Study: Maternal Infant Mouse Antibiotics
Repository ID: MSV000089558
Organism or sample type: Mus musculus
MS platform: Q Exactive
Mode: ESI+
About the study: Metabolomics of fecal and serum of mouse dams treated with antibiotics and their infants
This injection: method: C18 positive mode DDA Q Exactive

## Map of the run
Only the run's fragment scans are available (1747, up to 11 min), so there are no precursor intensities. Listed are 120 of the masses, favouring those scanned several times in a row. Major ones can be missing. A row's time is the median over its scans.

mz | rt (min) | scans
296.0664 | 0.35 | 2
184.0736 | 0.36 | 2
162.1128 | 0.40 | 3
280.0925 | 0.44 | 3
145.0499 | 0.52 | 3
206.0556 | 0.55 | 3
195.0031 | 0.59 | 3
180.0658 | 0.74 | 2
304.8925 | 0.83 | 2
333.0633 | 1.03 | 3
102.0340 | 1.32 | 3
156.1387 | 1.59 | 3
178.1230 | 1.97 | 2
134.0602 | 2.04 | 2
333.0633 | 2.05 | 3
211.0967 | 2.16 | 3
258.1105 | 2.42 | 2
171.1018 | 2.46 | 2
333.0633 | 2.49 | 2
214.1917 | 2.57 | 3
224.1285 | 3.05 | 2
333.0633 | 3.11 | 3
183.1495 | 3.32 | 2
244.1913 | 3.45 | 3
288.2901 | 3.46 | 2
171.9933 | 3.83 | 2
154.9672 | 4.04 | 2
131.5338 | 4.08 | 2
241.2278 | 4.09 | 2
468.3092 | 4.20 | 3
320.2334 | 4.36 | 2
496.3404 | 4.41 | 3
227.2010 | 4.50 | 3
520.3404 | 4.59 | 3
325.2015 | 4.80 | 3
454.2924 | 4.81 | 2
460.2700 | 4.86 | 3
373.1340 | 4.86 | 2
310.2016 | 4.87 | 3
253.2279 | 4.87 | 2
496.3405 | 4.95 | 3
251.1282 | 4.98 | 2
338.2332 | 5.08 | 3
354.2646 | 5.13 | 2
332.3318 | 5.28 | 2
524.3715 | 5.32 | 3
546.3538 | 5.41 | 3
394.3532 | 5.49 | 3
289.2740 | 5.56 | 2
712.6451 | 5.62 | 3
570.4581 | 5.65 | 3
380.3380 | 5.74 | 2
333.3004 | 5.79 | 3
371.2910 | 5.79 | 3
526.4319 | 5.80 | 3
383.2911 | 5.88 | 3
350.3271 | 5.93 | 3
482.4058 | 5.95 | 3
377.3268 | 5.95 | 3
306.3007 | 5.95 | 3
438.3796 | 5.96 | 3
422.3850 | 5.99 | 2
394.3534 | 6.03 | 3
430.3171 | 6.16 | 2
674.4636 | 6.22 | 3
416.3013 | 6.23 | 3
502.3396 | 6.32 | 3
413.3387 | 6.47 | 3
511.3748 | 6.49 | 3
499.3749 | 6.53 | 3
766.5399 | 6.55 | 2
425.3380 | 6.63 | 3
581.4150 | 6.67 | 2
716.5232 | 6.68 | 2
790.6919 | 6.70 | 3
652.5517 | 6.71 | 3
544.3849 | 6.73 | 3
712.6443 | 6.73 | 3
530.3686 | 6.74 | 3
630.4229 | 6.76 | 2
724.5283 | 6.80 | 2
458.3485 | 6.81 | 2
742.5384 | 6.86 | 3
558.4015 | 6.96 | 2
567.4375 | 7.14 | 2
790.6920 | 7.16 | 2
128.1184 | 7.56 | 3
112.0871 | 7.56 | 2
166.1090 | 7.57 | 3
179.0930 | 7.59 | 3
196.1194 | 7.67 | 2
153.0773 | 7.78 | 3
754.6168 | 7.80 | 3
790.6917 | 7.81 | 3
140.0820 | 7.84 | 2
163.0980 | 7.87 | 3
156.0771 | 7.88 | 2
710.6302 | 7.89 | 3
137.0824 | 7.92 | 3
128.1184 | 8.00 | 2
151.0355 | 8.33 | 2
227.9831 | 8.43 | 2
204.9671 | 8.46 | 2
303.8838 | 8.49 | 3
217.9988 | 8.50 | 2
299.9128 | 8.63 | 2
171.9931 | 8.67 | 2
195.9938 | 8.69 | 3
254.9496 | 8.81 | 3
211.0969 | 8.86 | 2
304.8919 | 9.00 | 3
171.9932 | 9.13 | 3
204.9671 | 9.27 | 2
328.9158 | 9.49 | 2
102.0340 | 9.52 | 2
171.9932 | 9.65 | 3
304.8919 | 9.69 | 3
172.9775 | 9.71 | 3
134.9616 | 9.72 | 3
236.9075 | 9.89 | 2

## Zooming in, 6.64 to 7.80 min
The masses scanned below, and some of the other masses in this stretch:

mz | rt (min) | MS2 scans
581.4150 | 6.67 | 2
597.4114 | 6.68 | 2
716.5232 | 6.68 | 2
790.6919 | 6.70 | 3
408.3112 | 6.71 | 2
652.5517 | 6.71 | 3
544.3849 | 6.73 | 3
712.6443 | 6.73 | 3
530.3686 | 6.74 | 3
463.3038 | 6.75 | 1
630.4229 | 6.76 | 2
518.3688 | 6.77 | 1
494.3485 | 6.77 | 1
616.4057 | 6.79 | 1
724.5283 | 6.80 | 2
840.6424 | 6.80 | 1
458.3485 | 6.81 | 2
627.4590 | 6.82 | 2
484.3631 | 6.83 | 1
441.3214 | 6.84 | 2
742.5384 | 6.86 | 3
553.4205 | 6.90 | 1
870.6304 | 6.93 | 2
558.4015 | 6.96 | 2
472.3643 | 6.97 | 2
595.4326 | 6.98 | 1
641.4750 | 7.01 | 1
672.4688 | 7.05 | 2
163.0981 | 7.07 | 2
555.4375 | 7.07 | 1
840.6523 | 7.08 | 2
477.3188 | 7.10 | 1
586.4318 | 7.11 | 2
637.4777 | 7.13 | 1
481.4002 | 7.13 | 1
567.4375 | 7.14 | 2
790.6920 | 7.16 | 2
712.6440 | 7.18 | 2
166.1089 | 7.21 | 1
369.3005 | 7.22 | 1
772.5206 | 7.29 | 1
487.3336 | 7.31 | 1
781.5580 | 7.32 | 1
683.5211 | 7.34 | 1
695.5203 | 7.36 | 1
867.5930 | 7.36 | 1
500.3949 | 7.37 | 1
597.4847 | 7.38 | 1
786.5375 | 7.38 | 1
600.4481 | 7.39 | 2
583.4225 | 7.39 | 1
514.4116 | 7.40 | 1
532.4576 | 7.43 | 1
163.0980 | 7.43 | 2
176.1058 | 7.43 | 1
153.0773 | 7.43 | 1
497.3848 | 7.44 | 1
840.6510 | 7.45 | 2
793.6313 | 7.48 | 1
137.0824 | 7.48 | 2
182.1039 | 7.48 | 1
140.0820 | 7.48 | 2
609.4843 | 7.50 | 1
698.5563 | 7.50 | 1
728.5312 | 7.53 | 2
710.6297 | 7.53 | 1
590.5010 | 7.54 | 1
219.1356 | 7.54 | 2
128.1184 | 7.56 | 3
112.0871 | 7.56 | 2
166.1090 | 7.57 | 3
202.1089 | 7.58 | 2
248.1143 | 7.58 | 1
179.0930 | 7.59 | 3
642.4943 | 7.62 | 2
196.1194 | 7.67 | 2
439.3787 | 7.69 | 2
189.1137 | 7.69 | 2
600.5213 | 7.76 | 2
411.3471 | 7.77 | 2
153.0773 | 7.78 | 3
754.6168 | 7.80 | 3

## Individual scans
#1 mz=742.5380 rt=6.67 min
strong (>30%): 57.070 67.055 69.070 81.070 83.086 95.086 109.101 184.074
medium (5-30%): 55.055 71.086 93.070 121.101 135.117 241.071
Tentative composition C41H77NO8P+. (p = 0.54).
Peak assignments: 55.055: C4H7+ | 57.070: C4H9+ | 67.055: C5H7+ | 69.070: C5H9+ | 71.086: C5H11+ | 81.070: C6H9+ | 83.086: C6H11+ | 93.070: C7H9+ | 95.086: C7H11+ | 109.101: C8H13+ | 121.101: C9H13+ | 135.117: C10H15+ | 184.074: C5H15NO4P+

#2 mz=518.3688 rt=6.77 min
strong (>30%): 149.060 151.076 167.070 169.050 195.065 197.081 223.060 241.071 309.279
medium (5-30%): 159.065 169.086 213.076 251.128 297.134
Ion C27H52NO8+, likely [M+NH4]+ of C27H48O8; structure open. (p = 0.93).
Peak assignments: 149.060: C9H9O2+ | 151.076: C9H11O2+ | 159.065: C7H11O4+ | 167.070: C9H11O3+ | 169.050: C8H9O4+ | 169.086: C9H13O3+ | 195.065: C10H11O4+ | 197.081: C10H13O4+ | 213.076: C10H13O5+ | 223.060: C11H11O5+ | 241.071: C11H13O6+ | 251.128: C14H19O4+ | 309.279: C20H37O2+

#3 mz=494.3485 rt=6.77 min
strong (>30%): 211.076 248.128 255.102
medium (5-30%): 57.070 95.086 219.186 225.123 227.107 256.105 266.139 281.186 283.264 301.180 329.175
The ion is C28H48NO6+. (p = 0.92).
Peak assignments: 57.070: C4H9+ | 95.086: C7H11+ | 211.076: C14H11O2+ | 227.107: C15H15O2+ | 248.128: C14H18NO3+ | 255.102: C16H15O3+ | 266.139: C14H20NO4+ | 283.264: C18H35O2+

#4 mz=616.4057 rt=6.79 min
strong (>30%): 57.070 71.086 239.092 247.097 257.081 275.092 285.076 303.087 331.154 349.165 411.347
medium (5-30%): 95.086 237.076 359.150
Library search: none. No formula scored well. Low-mass fragments fit 95.086 C7H11+, 71.086 C5H11+, 57.070 C4H9+.

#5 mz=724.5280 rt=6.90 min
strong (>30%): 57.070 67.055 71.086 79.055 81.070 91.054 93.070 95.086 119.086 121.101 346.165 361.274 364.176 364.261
The ion is C41H75NO7P+. (p = 1.00).
Peak assignments: 57.070: C4H9+ | 67.055: C5H7+ | 71.086: C5H11+ | 79.055: C6H7+ | 81.070: C6H9+ | 91.054: C7H7+ | 93.070: C7H9+ | 95.086: C7H11+ | 119.086: C9H11+ | 121.101: C9H13+ | 361.274: C23H37O3+ | 364.261: C18H39NO4P+

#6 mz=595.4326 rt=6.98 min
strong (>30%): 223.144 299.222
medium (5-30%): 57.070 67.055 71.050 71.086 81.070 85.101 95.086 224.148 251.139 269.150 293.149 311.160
Tentative composition C33H59N2O7+. (p = 0.53).
Peak assignments: 57.070: C4H9+ | 67.055: C5H7+ | 71.050: C4H7O+ | 71.086: C5H11+ | 81.070: C6H9+ | 85.101: C6H13+ | 95.086: C7H11+ | 223.144: C12H19N2O2+ | 251.139: C13H19N2O3+ | 269.150: C13H21N2O4+ | 299.222: C17H31O4+ | 311.160: C15H23N2O5+

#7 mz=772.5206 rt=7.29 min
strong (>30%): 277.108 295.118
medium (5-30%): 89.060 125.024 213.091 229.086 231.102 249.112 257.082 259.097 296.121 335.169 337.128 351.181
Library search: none. No formula scored well. Low-mass fragments fit 125.024 C6H5O3+, 89.060 C4H9O2+.

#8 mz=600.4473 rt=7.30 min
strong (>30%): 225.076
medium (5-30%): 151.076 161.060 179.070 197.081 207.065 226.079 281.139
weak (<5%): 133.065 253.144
Ion C33H62NO8+, likely [M+NH4]+ of C33H58O8; structure open. (p = 0.82).
Peak assignments: 133.065: C9H9O+ | 151.076: C9H11O2+ | 161.060: C10H9O2+ | 179.070: C10H11O3+ | 197.081: C10H13O4+ | 207.065: C11H11O4+ | 225.076: C11H13O5+ | 253.144: C14H21O4+ | 281.139: C15H21O5+

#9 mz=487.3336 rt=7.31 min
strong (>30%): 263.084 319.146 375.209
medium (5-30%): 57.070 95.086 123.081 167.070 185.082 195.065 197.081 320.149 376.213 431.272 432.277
Ion C30H48O3P+, likely [M+H]+ of C30H47O3P; structure open. A better scan would help confirm this. (p = 0.75).
Peak assignments: 57.070: C4H9+ | 95.086: C7H11+ | 263.084: C14H16O3P+ | 319.146: C18H24O3P+ | 375.209: C22H32O3P+ | 431.272: C26H40O3P+ (loss of C4H8)
Possible structures for C30H47O3P [M+H]+ (probability): CCP(=O)(Oc1ccc(C(C)(C)C)cc1C(C)(C)C)Oc1ccc(C(C)(C)C)cc1C(C)(C)C (in silico): 10% | bis(2,4-ditert-butylphenyl) ethyl phosphite, CCOP(Oc1ccc(C(C)(C)C)cc1C(C)(C)C)Oc1ccc(C(C)(C)C)cc1C(C)(C)C: 4% | bis(2,4-ditert-butyl-6-methylphenyl) hydrogen phosphite, Cc1cc(C(C)(C)C)cc(C(C)(C)C)c1OP(O)Oc1c(C)cc(C(C)(C)C)cc1C(C)(C)C: 3% | other: 83%

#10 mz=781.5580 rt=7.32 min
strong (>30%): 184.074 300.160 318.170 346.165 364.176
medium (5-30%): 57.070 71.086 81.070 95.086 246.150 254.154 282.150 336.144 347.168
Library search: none. No formula scored well. Low-mass fragments fit 95.086 C7H11+, 81.070 C6H9+, 71.086 C5H11+, 57.070 C4H9+.

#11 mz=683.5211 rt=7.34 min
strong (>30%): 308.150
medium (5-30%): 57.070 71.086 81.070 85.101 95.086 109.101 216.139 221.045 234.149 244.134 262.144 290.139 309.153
Tentative composition C38H71N2O8+. (p = 0.59).
Peak assignments: 57.070: C4H9+ | 71.086: C5H11+ | 81.070: C6H9+ | 85.101: C6H13+ | 95.086: C7H11+ | 109.101: C8H13+ | 216.139: C14H18NO+ | 221.045: C11H9O5+ | 234.149: C14H20NO2+ | 244.134: C15H18NO2+ | 262.144: C15H20NO3+ | 290.139: C16H20NO4+ | 308.150: C16H22NO5+

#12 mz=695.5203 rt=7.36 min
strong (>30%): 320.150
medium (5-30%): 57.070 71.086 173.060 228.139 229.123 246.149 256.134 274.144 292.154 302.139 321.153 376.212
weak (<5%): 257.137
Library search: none. No formula scored well. Low-mass fragments fit 71.086 C5H11+, 57.070 C4H9+.

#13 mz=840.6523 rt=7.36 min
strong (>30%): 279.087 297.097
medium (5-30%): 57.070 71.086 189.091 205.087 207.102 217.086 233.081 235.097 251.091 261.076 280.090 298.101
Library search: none. No formula scored well. Low-mass fragments fit 71.086 C5H11+, 57.070 C4H9+.

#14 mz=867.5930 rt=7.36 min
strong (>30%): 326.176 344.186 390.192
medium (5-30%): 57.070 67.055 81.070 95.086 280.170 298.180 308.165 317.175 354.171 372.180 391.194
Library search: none. No formula scored well. Low-mass fragments fit 95.086 C7H11+, 81.070 C6H9+, 67.055 C5H7+, 57.070 C4H9+.

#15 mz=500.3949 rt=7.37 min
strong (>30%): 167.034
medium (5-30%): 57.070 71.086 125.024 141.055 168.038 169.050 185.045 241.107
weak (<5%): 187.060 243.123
Ion C28H54NO6+, likely [M+NH4]+ of C28H50O6; structure open. A better scan would help confirm this. (p = 0.79).
Peak assignments: 57.070: C4H9+ | 71.086: C5H11+ | 125.024: C6H5O3+ | 141.055: C7H9O3+ | 167.034: C8H7O4+ | 169.050: C8H9O4+ | 185.045: C8H9O5+ | 187.060: C8H11O5+ | 241.107: C12H17O5+ | 243.123: C12H19O5+

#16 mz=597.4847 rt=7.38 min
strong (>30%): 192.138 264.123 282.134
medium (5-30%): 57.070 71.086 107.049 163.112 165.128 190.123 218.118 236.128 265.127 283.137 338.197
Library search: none. No formula scored well. Low-mass fragments fit 165.128 C11H17O+, 163.112 C11H15O+, 107.049 C7H7O+, 71.086 C5H11+, 57.070 C4H9+.

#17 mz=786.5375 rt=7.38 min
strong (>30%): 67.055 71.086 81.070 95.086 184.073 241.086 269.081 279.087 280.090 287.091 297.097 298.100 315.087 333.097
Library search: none. No formula scored well. Low-mass fragments fit 95.086 C7H11+, 81.070 C6H9+, 71.086 C5H11+, 67.055 C5H7+.

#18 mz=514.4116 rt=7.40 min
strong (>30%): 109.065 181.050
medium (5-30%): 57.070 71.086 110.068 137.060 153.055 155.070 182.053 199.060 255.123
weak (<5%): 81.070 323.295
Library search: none. No formula scored well. Low-mass fragments fit 155.070 C8H11O3+, 153.055 C8H9O3+, 137.060 C8H9O2+, 109.065 C7H9O+, 71.086 C5H11+, 57.070 C4H9+.

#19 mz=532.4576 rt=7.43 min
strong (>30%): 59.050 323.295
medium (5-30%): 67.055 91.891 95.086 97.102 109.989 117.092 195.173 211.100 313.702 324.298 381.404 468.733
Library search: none. Formula candidates: C30H62NO6+, score 0.39. Low-mass fragments fit 117.092 C6H13O2+, 97.102 C7H13+, 95.086 C7H11+, 67.055 C5H7+, 59.050 C3H7O+.

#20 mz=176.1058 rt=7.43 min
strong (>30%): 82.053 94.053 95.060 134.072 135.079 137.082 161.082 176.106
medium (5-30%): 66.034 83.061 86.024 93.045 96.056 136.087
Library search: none. No formula scored well. Low-mass fragments fit 161.082 C8H9N4+, 137.082 C6H9N4+, 136.087 C7H10N3+, 134.072 C7H8N3+, 66.034 C4H4N+.

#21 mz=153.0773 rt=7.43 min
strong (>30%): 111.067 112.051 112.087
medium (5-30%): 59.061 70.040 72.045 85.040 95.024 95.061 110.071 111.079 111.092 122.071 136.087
Tentative composition C6H9N4O+. (p = 0.85).
Peak assignments: 59.061: C2H7N2+ (loss of C4H2N2O) | 72.045: C3H6NO+ (loss of C3H3N3) | 85.040: C3H5N2O+ (loss of C3H4N2) | 95.024: C4H3N2O+ (loss of C2H6N2) | 95.061: C5H7N2+ (loss of CH2N2O) | 110.071: C5H8N3+ (loss of HNCO) | 111.067: C4H7N4+ (loss of C2H2O) | 112.051: C4H6N3O+ (loss of C2H3N)

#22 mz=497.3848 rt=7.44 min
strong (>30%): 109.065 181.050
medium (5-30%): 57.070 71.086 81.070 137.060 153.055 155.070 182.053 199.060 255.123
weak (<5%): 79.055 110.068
Tentative composition C29H53O6+. (p = 0.62).
Peak assignments: 57.070: C4H9+ | 71.086: C5H11+ | 79.055: C6H7+ | 81.070: C6H9+ | 109.065: C7H9O+ | 137.060: C8H9O2+ | 153.055: C8H9O3+ | 155.070: C8H11O3+ | 181.050: C9H9O4+ | 199.060: C9H11O5+ | 255.123: C13H19O5+
Possible structures for C29H52O6 [M+H]+ (probability): 2,3-bis(decoxycarbonyl)cyclohexane-1-carboxylic acid, CCCCCCCCCCOC(=O)C1CCCC(C(=O)O)C1C(=O)OCCCCCCCCCC: 4% | CC(C)CCCCCCCOC(=O)C1CCCC(C(=O)O)C1C(=O)OCCCCCCCC(C)C: 4% | 2,6-bis(decoxycarbonyl)cyclohexane-1-carboxylic acid, CCCCCCCCCCOC(=O)C1CCCC(C(=O)OCCCCCCCCCC)C1C(=O)O: 4% | CC(C)CCCCCCCOC(=O)C1CCC(C(=O)O)CC1C(=O)OCCCCCCCC(C)C: 4% | other: 84%

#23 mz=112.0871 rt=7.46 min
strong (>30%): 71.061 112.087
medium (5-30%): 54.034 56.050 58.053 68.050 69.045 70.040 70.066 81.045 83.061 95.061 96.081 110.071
The ion is C5H10N3+. (p = 1.00).
Peak assignments: 54.034: C3H4N+ (loss of C2H6N2) | 56.050: C3H6N+ (loss of C2H4N2) | 68.050: C4H6N+ (loss of CH4N2) | 69.045: C3H5N2+ (loss of C2H5N) | 70.066: C4H8N+ (loss of CH2N2) | 71.061: C3H7N2+ (loss of C2H3N) | 81.045: C4H5N2+ (loss of CH5N) | 83.061: C4H7N2+ (loss of CH3N) | 95.061: C5H7N2+ (loss of NH3) | 112.087: C5H10N3+ precursor

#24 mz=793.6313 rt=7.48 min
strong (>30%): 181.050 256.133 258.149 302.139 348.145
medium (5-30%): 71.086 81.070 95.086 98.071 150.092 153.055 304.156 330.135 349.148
Tentative composition C49H86NaO6+. This ion alone may not settle the call.

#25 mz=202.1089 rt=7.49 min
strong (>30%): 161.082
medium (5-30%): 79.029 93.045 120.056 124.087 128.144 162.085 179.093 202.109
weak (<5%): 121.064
The ion is C10H12N5+. (p = 1.00).
Peak assignments: 79.029: C4H3N2+ | 93.045: C5H5N2+ | 120.056: C6H6N3+ (loss of C4H6N2) | 124.087: C6H10N3+ (loss of C4H2N2) | 161.082: C8H9N4+ (loss of C2H3N) | 202.109: C10H12N5+ precursor

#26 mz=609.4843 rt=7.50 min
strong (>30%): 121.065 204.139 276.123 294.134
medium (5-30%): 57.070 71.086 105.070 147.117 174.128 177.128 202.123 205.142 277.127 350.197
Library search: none. No formula scored well. Low-mass fragments fit 174.128 C12H16N+, 147.117 C11H15+, 121.065 C8H9O+, 105.070 C8H9+, 71.086 C5H11+, 57.070 C4H9+.

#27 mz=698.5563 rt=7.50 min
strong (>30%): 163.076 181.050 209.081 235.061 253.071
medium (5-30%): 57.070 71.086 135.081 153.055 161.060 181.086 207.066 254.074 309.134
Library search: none. No formula scored well. Low-mass fragments fit 153.055 C8H9O3+, 135.081 C9H11O+, 71.086 C5H11+, 57.070 C4H9+.

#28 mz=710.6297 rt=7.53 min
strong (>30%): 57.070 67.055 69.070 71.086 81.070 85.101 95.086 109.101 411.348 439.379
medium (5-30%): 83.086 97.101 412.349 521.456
triacylglycerol; TG 40:1; C43H80O6; [M+NH4]+. Sum composition; the individual chains are not resolved.
Peak assignments: 57.070: C4H9+ | 67.055: C5H7+ | 69.070: C5H9+ | 71.086: C5H11+ | 81.070: C6H9+ | 83.086: C6H11+ | 85.101: C6H13+ | 95.086: C7H11+ | 97.101: C7H13+ | 109.101: C8H13+ | 411.348: C25H47O4+ | 439.379: C27H51O4+ | 521.456: C33H61O4+

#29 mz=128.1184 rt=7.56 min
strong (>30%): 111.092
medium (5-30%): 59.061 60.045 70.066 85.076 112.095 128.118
The ion is C6H14N3+. (p = 1.00).
Peak assignments: 59.061: C2H7N2+ (loss of C4H7N) | 70.066: C4H8N+ (loss of C2H6N2) | 85.076: C4H9N2+ (loss of C2H5N) | 111.092: C6H11N2+ (loss of NH3) | 128.118: C6H14N3+ precursor
Possible structures for C6H13N3 [M+H]+ (probability): 2-(2-methyl-4,5-dihydroimidazol-1-yl)ethanamine, CC1=NCCN1CCN: 10% | other: 90%

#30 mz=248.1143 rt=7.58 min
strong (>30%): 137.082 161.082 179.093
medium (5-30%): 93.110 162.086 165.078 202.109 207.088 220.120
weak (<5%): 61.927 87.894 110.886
Tentative composition C11H14N5O2+. (p = 0.61).
Peak assignments: 137.082: C6H9N4+ | 161.082: C8H9N4+ (loss of C3H5NO2) | 165.078: C7H9N4O+ (loss of C4H5NO) | 179.093: C8H11N4O+ (loss of C3H3NO) | 202.109: C10H12N5+ (loss of CH2O2) | 207.088: C9H11N4O2+ (loss of C2H3N) | 220.120: C10H14N5O+ (loss of CO)

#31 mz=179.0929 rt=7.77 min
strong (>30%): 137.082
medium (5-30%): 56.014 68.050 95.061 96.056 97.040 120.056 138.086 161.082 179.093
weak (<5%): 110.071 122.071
The ion is C8H11N4O+. (p = 0.96).
Peak assignments: 56.014: C2H2NO+ | 68.050: C4H6N+ | 95.061: C5H7N2+ (loss of C3H4N2O) | 96.056: C4H6N3+ (loss of C4H5NO) | 97.040: C4H5N2O+ (loss of C4H6N2) | 110.071: C5H8N3+ (loss of C3H3NO) | 120.056: C6H6N3+ (loss of C2H5NO) | 122.071: C6H8N3+ (loss of C2H3NO) | 137.082: C6H9N4+ (loss of C2H2O) | 161.082: C8H9N4+ (loss of H2O) | 179.093: C8H11N4O+ precursor

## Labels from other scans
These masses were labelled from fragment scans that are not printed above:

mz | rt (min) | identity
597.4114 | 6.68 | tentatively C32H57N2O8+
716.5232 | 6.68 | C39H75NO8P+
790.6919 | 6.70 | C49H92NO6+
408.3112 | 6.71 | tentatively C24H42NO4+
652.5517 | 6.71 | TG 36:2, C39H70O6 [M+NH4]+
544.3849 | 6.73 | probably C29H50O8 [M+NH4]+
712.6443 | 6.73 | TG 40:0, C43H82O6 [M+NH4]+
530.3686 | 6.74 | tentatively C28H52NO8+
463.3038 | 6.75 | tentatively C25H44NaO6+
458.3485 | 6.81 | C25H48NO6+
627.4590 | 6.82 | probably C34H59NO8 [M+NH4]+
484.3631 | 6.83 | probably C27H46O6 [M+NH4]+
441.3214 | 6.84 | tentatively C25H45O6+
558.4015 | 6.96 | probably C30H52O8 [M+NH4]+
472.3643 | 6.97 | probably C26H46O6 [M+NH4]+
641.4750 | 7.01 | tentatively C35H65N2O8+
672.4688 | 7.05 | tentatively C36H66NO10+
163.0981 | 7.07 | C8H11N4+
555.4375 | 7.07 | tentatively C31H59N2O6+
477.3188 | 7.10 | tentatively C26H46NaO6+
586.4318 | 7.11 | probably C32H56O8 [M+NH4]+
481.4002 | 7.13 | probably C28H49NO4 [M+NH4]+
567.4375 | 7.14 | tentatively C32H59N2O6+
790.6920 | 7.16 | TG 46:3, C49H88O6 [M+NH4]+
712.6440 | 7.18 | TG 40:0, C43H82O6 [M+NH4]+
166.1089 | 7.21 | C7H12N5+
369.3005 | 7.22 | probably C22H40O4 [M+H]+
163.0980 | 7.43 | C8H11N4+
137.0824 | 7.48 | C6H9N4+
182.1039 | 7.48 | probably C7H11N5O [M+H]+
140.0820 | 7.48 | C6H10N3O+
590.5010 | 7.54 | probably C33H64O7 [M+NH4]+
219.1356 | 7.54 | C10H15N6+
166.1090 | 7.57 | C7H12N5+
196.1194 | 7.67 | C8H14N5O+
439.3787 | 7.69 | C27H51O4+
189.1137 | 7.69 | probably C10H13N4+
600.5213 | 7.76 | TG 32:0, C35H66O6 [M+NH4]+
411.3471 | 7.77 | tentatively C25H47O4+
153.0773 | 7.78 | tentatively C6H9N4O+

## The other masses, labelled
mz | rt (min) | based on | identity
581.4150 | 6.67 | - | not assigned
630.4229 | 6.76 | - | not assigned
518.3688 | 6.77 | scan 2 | probably C27H48O8 [M+NH4]+
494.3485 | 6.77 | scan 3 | C28H48NO6+
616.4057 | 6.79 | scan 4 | not assigned
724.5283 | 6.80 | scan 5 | C41H75NO7P+
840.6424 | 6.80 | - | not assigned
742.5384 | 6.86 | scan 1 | tentatively C41H77NO8P+
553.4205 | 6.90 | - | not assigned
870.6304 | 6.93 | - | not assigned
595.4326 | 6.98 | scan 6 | tentatively C33H59N2O7+
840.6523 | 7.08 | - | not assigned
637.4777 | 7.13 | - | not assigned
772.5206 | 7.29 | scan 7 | not assigned
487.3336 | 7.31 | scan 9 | probably C30H47O3P [M+H]+
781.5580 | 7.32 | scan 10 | not assigned
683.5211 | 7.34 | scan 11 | tentatively C38H71N2O8+
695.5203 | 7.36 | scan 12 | not assigned
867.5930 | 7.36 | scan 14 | not assigned
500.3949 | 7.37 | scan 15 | probably C28H50O6 [M+NH4]+
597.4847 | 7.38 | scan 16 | not assigned
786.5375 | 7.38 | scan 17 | not assigned
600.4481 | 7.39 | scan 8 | probably C33H58O8 [M+NH4]+
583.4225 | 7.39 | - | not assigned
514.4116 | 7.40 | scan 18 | not assigned
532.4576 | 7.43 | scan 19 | not assigned
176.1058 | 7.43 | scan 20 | not assigned
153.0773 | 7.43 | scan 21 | tentatively C6H9N4O+
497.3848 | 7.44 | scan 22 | tentatively C29H53O6+
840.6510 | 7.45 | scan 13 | not assigned
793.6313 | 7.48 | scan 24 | tentatively C49H86NaO6+
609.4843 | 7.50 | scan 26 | not assigned
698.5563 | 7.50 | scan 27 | not assigned
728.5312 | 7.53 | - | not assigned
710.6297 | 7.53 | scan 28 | TG 40:1, C43H80O6 [M+NH4]+
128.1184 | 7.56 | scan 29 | C6H14N3+
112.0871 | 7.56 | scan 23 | C5H10N3+
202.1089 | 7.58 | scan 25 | C10H12N5+
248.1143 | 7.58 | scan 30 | tentatively C11H14N5O2+
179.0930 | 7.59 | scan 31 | C8H11N4O+
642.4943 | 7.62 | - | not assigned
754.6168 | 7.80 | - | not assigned